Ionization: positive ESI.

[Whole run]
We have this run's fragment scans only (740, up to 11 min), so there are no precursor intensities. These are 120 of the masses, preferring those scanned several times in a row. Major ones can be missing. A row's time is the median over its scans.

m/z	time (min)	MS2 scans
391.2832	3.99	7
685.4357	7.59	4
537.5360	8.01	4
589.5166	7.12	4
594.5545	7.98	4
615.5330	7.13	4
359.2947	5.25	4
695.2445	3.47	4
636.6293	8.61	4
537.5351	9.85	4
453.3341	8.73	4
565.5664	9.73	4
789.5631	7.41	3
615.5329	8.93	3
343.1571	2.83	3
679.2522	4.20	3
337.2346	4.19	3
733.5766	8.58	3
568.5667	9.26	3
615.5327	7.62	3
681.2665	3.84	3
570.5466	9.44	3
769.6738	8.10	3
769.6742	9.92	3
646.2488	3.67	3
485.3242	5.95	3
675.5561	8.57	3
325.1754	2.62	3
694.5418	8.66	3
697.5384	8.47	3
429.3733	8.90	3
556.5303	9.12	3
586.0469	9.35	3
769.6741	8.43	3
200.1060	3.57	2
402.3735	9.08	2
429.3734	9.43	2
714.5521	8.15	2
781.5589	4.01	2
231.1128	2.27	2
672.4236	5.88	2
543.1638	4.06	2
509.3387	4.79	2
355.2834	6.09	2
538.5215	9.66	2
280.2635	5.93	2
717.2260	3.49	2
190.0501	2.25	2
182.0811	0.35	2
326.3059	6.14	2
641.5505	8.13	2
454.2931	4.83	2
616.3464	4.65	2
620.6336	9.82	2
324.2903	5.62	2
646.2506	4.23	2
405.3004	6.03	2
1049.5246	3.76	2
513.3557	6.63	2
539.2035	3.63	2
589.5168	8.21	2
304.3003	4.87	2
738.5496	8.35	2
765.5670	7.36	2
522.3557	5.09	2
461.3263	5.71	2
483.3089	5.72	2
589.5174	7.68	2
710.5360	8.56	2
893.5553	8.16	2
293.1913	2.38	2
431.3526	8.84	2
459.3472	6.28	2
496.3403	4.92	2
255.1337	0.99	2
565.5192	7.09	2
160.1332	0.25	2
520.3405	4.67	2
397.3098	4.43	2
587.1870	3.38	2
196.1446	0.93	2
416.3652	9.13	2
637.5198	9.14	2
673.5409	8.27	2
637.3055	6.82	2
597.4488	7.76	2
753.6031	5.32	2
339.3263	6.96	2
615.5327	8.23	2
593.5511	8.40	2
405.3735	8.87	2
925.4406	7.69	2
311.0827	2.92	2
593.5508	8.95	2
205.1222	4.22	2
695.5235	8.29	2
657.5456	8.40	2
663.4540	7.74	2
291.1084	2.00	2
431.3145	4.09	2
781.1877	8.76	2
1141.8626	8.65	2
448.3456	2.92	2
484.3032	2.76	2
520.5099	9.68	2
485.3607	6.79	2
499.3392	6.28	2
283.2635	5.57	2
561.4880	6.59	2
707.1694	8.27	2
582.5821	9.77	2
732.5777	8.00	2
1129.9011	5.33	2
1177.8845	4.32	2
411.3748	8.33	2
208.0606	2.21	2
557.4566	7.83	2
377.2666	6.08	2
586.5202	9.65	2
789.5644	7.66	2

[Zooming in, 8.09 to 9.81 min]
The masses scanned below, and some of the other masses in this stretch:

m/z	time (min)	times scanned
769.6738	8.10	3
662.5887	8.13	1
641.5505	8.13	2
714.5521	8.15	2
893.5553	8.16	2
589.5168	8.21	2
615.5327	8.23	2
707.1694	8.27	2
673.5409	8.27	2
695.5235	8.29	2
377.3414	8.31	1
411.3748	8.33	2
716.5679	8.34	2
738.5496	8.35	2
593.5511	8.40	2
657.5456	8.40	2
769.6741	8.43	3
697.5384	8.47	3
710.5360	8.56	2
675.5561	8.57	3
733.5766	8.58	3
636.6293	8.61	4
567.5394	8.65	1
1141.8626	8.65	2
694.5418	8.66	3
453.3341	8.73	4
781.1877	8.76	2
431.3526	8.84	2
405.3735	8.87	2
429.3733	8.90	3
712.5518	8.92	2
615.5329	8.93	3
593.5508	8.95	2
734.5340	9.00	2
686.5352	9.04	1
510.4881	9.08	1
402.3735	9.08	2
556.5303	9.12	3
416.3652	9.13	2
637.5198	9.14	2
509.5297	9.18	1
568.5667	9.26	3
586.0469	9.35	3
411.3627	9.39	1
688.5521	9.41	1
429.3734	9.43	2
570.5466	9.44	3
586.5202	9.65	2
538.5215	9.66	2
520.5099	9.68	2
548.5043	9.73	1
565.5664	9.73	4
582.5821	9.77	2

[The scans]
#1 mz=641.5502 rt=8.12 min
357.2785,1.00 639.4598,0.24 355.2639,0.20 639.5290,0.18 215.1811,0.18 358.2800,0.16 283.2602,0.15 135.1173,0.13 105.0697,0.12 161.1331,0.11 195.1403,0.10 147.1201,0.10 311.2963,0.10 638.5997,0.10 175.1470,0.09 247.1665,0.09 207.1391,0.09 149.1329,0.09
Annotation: Best ion formula, uncertain: C42H73O4+.
Fragment ions:
m/z 105.0697 C8H9+
m/z 135.1173 C10H15+
m/z 149.1329 C11H17+
m/z 161.1331 C12H17+
m/z 175.1470 C13H19+
m/z 207.1391 C13H19O2+
m/z 311.2963 C20H39O2+
m/z 355.2639 C24H35O2+
m/z 357.2785 C24H37O2+

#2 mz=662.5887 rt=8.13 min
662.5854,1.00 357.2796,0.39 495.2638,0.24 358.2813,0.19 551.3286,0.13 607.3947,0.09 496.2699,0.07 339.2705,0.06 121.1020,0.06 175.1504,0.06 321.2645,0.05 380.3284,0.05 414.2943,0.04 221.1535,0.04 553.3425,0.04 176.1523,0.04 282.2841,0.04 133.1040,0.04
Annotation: By mass alone: 121.1020 C9H13+. Formula: undetermined. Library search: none.

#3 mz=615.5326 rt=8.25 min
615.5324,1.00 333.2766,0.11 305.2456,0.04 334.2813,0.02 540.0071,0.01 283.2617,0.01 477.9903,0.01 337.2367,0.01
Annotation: Ranked ion formulas (unconfirmed): C35H71N2O6+ 0.17. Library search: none.

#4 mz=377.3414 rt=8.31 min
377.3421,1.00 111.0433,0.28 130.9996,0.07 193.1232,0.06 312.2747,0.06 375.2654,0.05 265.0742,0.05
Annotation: Tentatively 5-Nonadecylresorcinol, CCCCCCCCCCCCCCCCCCCc1cc(O)cc(O)c1 or a related isomer (C25H44O2, [M+H]+). This scan alone may not settle the call.
Fragment ions:
m/z 111.0433 C6H7O2+
m/z 193.1232 C12H17O2+ (C13H28 lost)
m/z 377.3421 C25H45O2+ precursor

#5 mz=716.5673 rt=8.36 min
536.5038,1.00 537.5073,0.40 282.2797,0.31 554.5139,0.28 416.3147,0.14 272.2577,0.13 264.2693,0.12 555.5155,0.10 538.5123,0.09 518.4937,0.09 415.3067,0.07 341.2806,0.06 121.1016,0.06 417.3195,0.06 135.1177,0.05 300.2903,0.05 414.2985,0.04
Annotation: Ion C40H78NO9+, likely [M+H]+ of C40H77NO9; structure open. Likely class: Sphingolipids.
Fragment ions:
m/z 121.1016 C9H13+
m/z 135.1177 C10H15+
m/z 264.2693 C18H34N+
m/z 272.2577 C16H34NO2+
m/z 282.2797 C18H36NO+
m/z 300.2903 C18H38NO2+
m/z 415.3067 C23H43O6+
m/z 518.4937 C34H64NO2+ (C6H14O7 lost)
m/z 536.5038 C34H66NO3+ (C6H12O6 lost)
m/z 554.5139 C34H68NO4+ (C6H10O5 lost)

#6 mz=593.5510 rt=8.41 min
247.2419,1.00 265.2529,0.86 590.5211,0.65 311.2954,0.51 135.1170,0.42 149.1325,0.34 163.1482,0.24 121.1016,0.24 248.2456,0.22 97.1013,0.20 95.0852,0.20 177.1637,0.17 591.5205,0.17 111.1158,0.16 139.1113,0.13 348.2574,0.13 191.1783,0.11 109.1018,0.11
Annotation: Ion formula C38H73O4+; adduct and structure open. Likely class: Fatty Acyls. This scan alone may not settle the call.
Fragment ions:
m/z 95.0852 C7H11+
m/z 97.1013 C7H13+
m/z 109.1018 C8H13+
m/z 111.1158 C8H15+
m/z 121.1016 C9H13+
m/z 135.1170 C10H15+
m/z 139.1113 C9H15O+
m/z 149.1325 C11H17+
m/z 163.1482 C12H19+
m/z 177.1637 C13H21+
m/z 191.1783 C14H23+
m/z 247.2419 C18H31+
m/z 265.2529 C18H33O+
m/z 311.2954 C20H39O2+

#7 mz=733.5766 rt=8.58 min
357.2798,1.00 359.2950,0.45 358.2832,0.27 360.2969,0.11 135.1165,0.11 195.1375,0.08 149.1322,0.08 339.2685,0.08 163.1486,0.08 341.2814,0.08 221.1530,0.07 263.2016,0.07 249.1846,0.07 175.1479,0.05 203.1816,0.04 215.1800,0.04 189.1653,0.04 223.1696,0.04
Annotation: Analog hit: *OC1CCC2(C)C(C1)CC(O)C1C2CCC2(C)C(C(C)CCC(=O)O)CCC12 with * = one 22:6 acyl chain | [M+H]+ | delta +30.0470 | +C2H6. Formula C48H76O5, [M+H]+. The formula is firmer than the structure.
Fragment ions:
m/z 149.1322 C11H17+
m/z 163.1486 C12H19+
m/z 175.1479 C13H19+
m/z 195.1375 C12H19O2+
m/z 215.1800 C16H23+
m/z 221.1530 C14H21O2+
m/z 223.1696 C14H23O2+
m/z 249.1846 C16H25O2+
m/z 339.2685 C24H35O+
m/z 357.2798 C24H37O2+
m/z 359.2950 C24H39O2+

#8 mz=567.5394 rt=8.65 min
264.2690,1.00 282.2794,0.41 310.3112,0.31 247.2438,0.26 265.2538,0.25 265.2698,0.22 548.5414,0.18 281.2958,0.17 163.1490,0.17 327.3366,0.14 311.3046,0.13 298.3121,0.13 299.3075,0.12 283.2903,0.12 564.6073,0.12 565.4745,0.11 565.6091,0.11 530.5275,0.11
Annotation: By mass alone: 163.1490 C12H19+. Formula: undetermined. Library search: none.

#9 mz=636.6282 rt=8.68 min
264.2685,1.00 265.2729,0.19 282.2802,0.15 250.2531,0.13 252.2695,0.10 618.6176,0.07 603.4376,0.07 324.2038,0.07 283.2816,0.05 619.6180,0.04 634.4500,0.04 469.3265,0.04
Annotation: Fragments are those of a ceramide. Mass fits Cer 18:1;O2/23:0, C41H81NO3, as [M+H]+.
Fragment ions:
m/z 250.2531 C17H32N+
m/z 252.2695 C17H34N+
m/z 264.2685 C18H34N+
m/z 282.2802 C18H36NO+
m/z 618.6176 C41H80NO2+ (H2O lost)

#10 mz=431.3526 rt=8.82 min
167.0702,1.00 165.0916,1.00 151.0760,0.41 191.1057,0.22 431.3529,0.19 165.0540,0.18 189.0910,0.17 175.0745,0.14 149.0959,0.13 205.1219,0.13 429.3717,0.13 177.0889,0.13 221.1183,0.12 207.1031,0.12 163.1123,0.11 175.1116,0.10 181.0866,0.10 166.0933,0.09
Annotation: Best ion formula, uncertain: C28H47O3+.
Fragment ions:
m/z 149.0959 C10H13O+
m/z 151.0760 C9H11O2+
m/z 163.1123 C11H15O+
m/z 165.0540 C9H9O3+
m/z 165.0916 C10H13O2+
m/z 167.0702 C9H11O3+
m/z 175.0745 C11H11O2+
m/z 175.1116 C12H15O+
m/z 181.0866 C10H13O3+
m/z 189.0910 C12H13O2+
m/z 191.1057 C12H15O2+
m/z 205.1219 C13H17O2+
m/z 221.1183 C13H17O3+
m/z 431.3529 C28H47O3+ precursor

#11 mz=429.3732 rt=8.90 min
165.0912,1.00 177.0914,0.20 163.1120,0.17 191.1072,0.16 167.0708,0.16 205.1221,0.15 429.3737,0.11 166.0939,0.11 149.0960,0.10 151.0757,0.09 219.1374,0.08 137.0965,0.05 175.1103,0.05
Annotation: Ion formula C29H49O2+; adduct and structure open. Likely class: Prenol lipids.
Fragment ions:
m/z 137.0965 C9H13O+
m/z 149.0960 C10H13O+
m/z 151.0757 C9H11O2+
m/z 163.1120 C11H15O+
m/z 165.0912 C10H13O2+
m/z 177.0914 C11H13O2+
m/z 191.1072 C12H15O2+
m/z 205.1221 C13H17O2+
m/z 219.1374 C14H19O2+
m/z 429.3737 C29H49O2+ precursor

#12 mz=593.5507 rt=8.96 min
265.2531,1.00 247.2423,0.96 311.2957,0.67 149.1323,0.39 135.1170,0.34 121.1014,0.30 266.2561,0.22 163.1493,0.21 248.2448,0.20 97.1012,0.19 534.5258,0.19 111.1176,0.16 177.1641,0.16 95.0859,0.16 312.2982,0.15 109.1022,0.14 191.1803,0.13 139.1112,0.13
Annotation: Ion formula C38H73O4+; adduct and structure open. Likely class: Fatty Acyls.
Fragment ions:
m/z 95.0859 C7H11+
m/z 97.1012 C7H13+
m/z 111.1176 C8H15+
m/z 121.1014 C9H13+
m/z 135.1170 C10H15+
m/z 139.1112 C9H15O+
m/z 149.1323 C11H17+
m/z 177.1641 C13H21+
m/z 191.1803 C14H23+
m/z 247.2423 C18H31+
m/z 265.2531 C18H33O+
m/z 311.2957 C20H39O2+

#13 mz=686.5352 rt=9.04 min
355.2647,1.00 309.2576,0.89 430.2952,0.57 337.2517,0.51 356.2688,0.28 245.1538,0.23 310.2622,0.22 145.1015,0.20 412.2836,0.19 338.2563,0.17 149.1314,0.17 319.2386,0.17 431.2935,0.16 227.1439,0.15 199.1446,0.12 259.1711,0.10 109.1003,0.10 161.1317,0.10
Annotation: Ion C42H72NO6+, likely [M+H]+ of C42H71NO6; structure open. Likely class: Steroids and steroid derivatives.
Structure candidates for C42H71NO6 [M+H]+, most likely first:
CCCCCCCCCCCCCCCC(=O)OC1CCC2(C)C(CCC3C2CC(=O)C2(C)C(C(C)CCC(=O)NCC(=O)O)CCC32)C1 (in silico) (0.18)
not listed (0.82)
Fragment ions:
m/z 109.1003 C8H13+
m/z 145.1015 C11H13+
m/z 161.1317 C12H17+
m/z 227.1439 C16H19O+
m/z 245.1538 C16H21O2+
m/z 309.2576 C23H33+
m/z 337.2517 C24H33O+
m/z 355.2647 C24H35O2+
m/z 412.2836 C26H38NO3+
m/z 430.2952 C26H40NO4+

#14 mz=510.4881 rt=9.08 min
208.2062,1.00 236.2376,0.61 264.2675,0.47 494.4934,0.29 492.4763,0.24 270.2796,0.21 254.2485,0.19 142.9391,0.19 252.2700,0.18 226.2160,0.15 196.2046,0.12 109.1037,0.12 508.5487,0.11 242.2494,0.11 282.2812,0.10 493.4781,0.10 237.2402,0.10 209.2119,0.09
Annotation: Level 3: Cer 32:1;O2 | C32H63NO3 | [M+H]+.
Fragment ions:
m/z 208.2062 C14H26N+
m/z 226.2160 C14H28NO+
m/z 236.2376 C16H30N+
m/z 252.2700 C17H34N+
m/z 254.2485 C16H32NO+
m/z 264.2675 C18H34N+
m/z 270.2796 C17H36NO+
m/z 492.4763 C32H62NO2+ (H2O lost)

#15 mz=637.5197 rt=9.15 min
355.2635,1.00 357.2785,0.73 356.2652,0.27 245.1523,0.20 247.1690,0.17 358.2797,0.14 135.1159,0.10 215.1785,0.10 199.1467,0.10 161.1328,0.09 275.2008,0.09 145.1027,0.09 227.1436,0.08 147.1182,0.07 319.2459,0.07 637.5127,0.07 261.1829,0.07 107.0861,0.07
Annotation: CCCCCC=CCC=CCCCCCCCC(=O)OC1CCC2(C)C(CCC3C2CC(O)C2(C)C(C(C)CCC(=O)O)CCC32)C1 or a close isomer (C42H70O5, [M+H-H2O]+).
Structure candidates for C42H70O5 [M+H-H2O]+, most likely first:
CCCCCC=CCC=CCCCCCCCC(=O)OC1CCC2(C)C(CCC3C2CC(O)C2(C)C(C(C)CCC(=O)O)CCC32)C1 (0.35)
CCCCCC=CCC=CCCCCCCCC(=O)OC1CCC2(C)C(C1)CC(O)C1C2CCC2(C)C(C(C)CCC(=O)O)CCC12 (in silico) (0.07)
not listed (0.58)
Fragment ions:
m/z 107.0861 C8H11+
m/z 135.1159 C10H15+
m/z 161.1328 C12H17+
m/z 215.1785 C16H23+
m/z 227.1436 C16H19O+
m/z 245.1523 C16H21O2+
m/z 247.1690 C16H23O2+
m/z 275.2008 C18H27O2+
m/z 355.2635 C24H35O2+
m/z 357.2785 C24H37O2+
m/z 637.5127 C42H69O4+ precursor

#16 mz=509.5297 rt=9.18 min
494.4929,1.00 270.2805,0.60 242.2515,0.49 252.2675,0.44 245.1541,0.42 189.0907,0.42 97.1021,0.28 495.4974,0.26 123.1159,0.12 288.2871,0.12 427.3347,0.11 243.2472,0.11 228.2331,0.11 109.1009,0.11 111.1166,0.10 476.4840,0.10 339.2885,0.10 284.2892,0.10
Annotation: By mass alone: 111.1166 C8H15+, 109.1009 C8H13+, 97.1021 C7H13+. Formula: undetermined. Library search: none.

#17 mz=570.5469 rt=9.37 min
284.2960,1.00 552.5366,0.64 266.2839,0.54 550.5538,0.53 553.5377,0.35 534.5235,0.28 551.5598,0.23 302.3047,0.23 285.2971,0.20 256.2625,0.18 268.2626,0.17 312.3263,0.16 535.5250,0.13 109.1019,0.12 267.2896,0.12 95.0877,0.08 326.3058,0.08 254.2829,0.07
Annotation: [M+H]+ of Cer 35:0;O3, C35H71NO4.
Fragment ions:
m/z 109.1019 C8H13+
m/z 254.2829 C17H36N+
m/z 256.2625 C16H34NO+
m/z 266.2839 C18H36N+
m/z 268.2626 C17H34NO+
m/z 284.2960 C18H38NO+
m/z 302.3047 C18H40NO2+
m/z 312.3263 C20H42NO+
m/z 326.3058 C20H40NO2+
m/z 534.5235 C35H68NO2+ (2 H2O lost)
m/z 552.5366 C35H70NO3+ (H2O lost)

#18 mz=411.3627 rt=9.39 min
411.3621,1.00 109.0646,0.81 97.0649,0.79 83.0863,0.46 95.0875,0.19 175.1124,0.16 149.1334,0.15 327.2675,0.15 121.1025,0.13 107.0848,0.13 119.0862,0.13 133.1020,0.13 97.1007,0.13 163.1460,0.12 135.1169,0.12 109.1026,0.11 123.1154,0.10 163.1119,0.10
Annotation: Ion C29H47O+, likely [M+H]+ of C29H46O; structure open.
Structure candidates for C29H46O [M+H]+, most likely first:
Stigmasta-4,22-dien-3-one, CCC(C=CC(C)C1CCC2C3CCC4=CC(=O)CCC4(C)C3CCC12C)C(C)C (0.21)
C=C(CCC(C)C1CCC2C3CCC4=CC(=O)CCC4(C)C3CCC12C)C(C)CC (0.03)
not listed (0.76)
Fragment ions:
m/z 83.0863 C6H11+
m/z 97.0649 C6H9O+
m/z 97.1007 C7H13+
m/z 107.0848 C8H11+
m/z 109.0646 C7H9O+
m/z 119.0862 C9H11+
m/z 133.1020 C10H13+
m/z 135.1169 C10H15+
m/z 149.1334 C11H17+
m/z 163.1119 C11H15O+
m/z 175.1124 C12H15O+
m/z 327.2675 C23H35O+ (C6H12 lost)
m/z 411.3621 C29H47O+ precursor

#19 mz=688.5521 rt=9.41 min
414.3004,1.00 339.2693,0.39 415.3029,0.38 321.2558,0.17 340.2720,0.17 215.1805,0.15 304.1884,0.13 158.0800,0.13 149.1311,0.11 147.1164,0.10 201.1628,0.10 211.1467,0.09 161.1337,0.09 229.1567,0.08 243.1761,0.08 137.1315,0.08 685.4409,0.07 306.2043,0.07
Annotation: Tentatively CCCCCCCCCCCCCCCC(=O)OC1CCC2(C)C(CCC3C2CC(O)C2(C)C(C(C)CCC(=O)NCC(=O)O)CCC32)C1 or a related isomer (C42H73NO6, [M+H]+). Likely class: Steroids and steroid derivatives.
Fragment ions:
m/z 137.1315 C10H17+
m/z 147.1164 C11H15+
m/z 201.1628 C15H21+
m/z 215.1805 C16H23+
m/z 321.2558 C24H33+
m/z 339.2693 C24H35O+
m/z 414.3004 C26H40NO3+

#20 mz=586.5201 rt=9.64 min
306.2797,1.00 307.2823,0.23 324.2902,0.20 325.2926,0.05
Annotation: Ion C38H68NO3+, likely [M+H]+ of C38H67NO3; structure open. Likely class: Fatty Acyls.
Structure candidates for C38H67NO3 [M+H]+, most likely first:
CCCCCC=CCC=CCCCCCCCC(=O)NCCOC(=O)CCCCCCCC=CCC=CCCCCC (in silico) (0.18)
CCCCCC=CCC=CCCCCCCCC(=O)N(CCO)C(=O)CCCCCCCC=CCC=CCCCCC (0.04)
not listed (0.78)
Fragment ions:
m/z 306.2797 C20H36NO+
m/z 324.2902 C20H38NO2+

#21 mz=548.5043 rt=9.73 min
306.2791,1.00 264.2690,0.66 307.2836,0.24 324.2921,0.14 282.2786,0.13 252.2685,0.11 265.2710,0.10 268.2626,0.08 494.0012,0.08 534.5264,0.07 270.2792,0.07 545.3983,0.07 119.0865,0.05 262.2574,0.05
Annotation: Level 3: Cer 18:1;O2/17:2 | C35H65NO3 | [M+H]+.
Fragment ions:
m/z 119.0865 C9H11+
m/z 252.2685 C17H34N+
m/z 264.2690 C18H34N+
m/z 268.2626 C17H34NO+
m/z 270.2792 C17H36NO+
m/z 282.2786 C18H36NO+
m/z 306.2791 C20H36NO+

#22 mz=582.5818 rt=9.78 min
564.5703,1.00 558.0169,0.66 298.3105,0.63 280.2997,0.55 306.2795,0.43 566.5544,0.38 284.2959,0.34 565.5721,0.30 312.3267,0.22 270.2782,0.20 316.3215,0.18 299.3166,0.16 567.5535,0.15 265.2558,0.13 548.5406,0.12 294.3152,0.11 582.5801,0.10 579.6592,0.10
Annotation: Ion C37H76NO3+, likely [M+H]+ of C37H75NO3; structure open.
Fragment ions:
m/z 270.2782 C17H36NO+
m/z 280.2997 C19H38N+
m/z 284.2959 C18H38NO+
m/z 294.3152 C20H40N+
m/z 298.3105 C19H40NO+
m/z 306.2795 C20H36NO+
m/z 312.3267 C20H42NO+
m/z 316.3215 C19H42NO2+
m/z 548.5406 C36H70NO2+
m/z 564.5703 C37H74NO2+ (H2O lost)
m/z 582.5801 C37H76NO3+ precursor

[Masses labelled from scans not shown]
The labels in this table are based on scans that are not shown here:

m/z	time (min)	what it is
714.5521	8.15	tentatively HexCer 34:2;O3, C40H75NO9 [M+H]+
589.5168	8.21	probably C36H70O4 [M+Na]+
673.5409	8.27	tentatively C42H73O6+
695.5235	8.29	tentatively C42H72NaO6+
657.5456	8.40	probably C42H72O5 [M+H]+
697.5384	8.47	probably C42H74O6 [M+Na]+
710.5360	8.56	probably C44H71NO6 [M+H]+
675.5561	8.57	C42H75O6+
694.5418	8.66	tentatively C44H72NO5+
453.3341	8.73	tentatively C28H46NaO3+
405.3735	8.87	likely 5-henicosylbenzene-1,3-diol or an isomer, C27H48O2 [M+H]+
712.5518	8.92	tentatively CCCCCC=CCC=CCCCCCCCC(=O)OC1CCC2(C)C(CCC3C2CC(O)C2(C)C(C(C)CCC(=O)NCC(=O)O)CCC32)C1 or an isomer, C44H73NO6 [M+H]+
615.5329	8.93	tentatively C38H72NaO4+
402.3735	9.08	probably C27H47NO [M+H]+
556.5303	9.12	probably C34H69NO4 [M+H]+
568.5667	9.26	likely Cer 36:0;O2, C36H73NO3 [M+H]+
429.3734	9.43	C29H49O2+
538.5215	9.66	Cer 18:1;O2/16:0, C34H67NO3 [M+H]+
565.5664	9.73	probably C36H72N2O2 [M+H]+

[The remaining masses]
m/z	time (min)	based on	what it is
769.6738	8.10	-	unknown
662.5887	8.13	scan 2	unknown
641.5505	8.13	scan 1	tentatively C42H73O4+
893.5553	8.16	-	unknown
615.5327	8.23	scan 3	unknown
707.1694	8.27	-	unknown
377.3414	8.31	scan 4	tentatively 5-Nonadecylresorcinol or an isomer, C25H44O2 [M+H]+
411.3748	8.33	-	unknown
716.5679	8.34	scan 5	probably C40H77NO9 [M+H]+
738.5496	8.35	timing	probably [M+Na]+ of the molecule that gives 716.5679 (C40H77NO9)
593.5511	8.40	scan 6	probably C38H73O4+
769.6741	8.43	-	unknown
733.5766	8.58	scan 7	probably C48H76O5 [M+H]+
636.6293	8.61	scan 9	Cer 18:1;O2/23:0, C41H81NO3 [M+H]+
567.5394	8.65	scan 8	unknown
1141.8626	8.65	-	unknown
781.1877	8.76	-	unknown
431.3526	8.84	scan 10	tentatively C28H47O3+
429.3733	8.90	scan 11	C29H49O2+
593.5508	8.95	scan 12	C38H73O4+
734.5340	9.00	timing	probably [M+Na]+ of the molecule that gives 712.5518 (C44H73NO6)
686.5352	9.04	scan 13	probably C42H71NO6 [M+H]+
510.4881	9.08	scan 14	Cer 32:1;O2, C32H63NO3 [M+H]+
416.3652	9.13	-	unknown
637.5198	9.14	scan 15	CCCCCC=CCC=CCCCCCCCC(=O)OC1CCC2(C)C(CCC3C2CC(O)C2(C)C(C(C)CCC(=O)O)CCC32)C1 or an isomer, C42H70O5 [M+H-H2O]+
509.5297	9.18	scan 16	unknown
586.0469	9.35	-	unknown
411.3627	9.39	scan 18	probably C29H46O [M+H]+
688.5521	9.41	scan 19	tentatively CCCCCCCCCCCCCCCC(=O)OC1CCC2(C)C(CCC3C2CC(O)C2(C)C(C(C)CCC(=O)NCC(=O)O)CCC32)C1 or an isomer, C42H73NO6 [M+H]+
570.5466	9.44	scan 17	Cer 35:0;O3, C35H71NO4 [M+H]+
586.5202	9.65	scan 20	probably C38H67NO3 [M+H]+
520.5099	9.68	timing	probably [M+H-H2O]+ of the molecule that gives 538.5215 (Cer 18:1;O2/16:0)
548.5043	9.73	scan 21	Cer 18:1;O2/17:2, C35H65NO3 [M+H]+
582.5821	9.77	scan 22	probably C37H75NO3 [M+H]+

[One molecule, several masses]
- At 8.34 min, 2 masses probably come from one molecule, C40H77NO9: 716.5679 [M+H]+ and 738.5496 [M+Na]+.
- At 8.92 min, 2 masses probably come from one molecule, tentatively CCCCCC=CCC=CCCCCCCCC(=O)OC1CCC2(C)C(CCC3C2CC(O)C2(C)C(C(C)CCC(=O)NCC(=O)O)CCC32)C1 or an isomer (C44H73NO6): 712.5518 [M+H]+ and 734.5340 [M+Na]+.
- At 9.66 min, 2 masses probably come from one molecule, Cer 18:1;O2/16:0 (C34H67NO3): 538.5215 [M+H]+ and 520.5099 [M+H-H2O]+.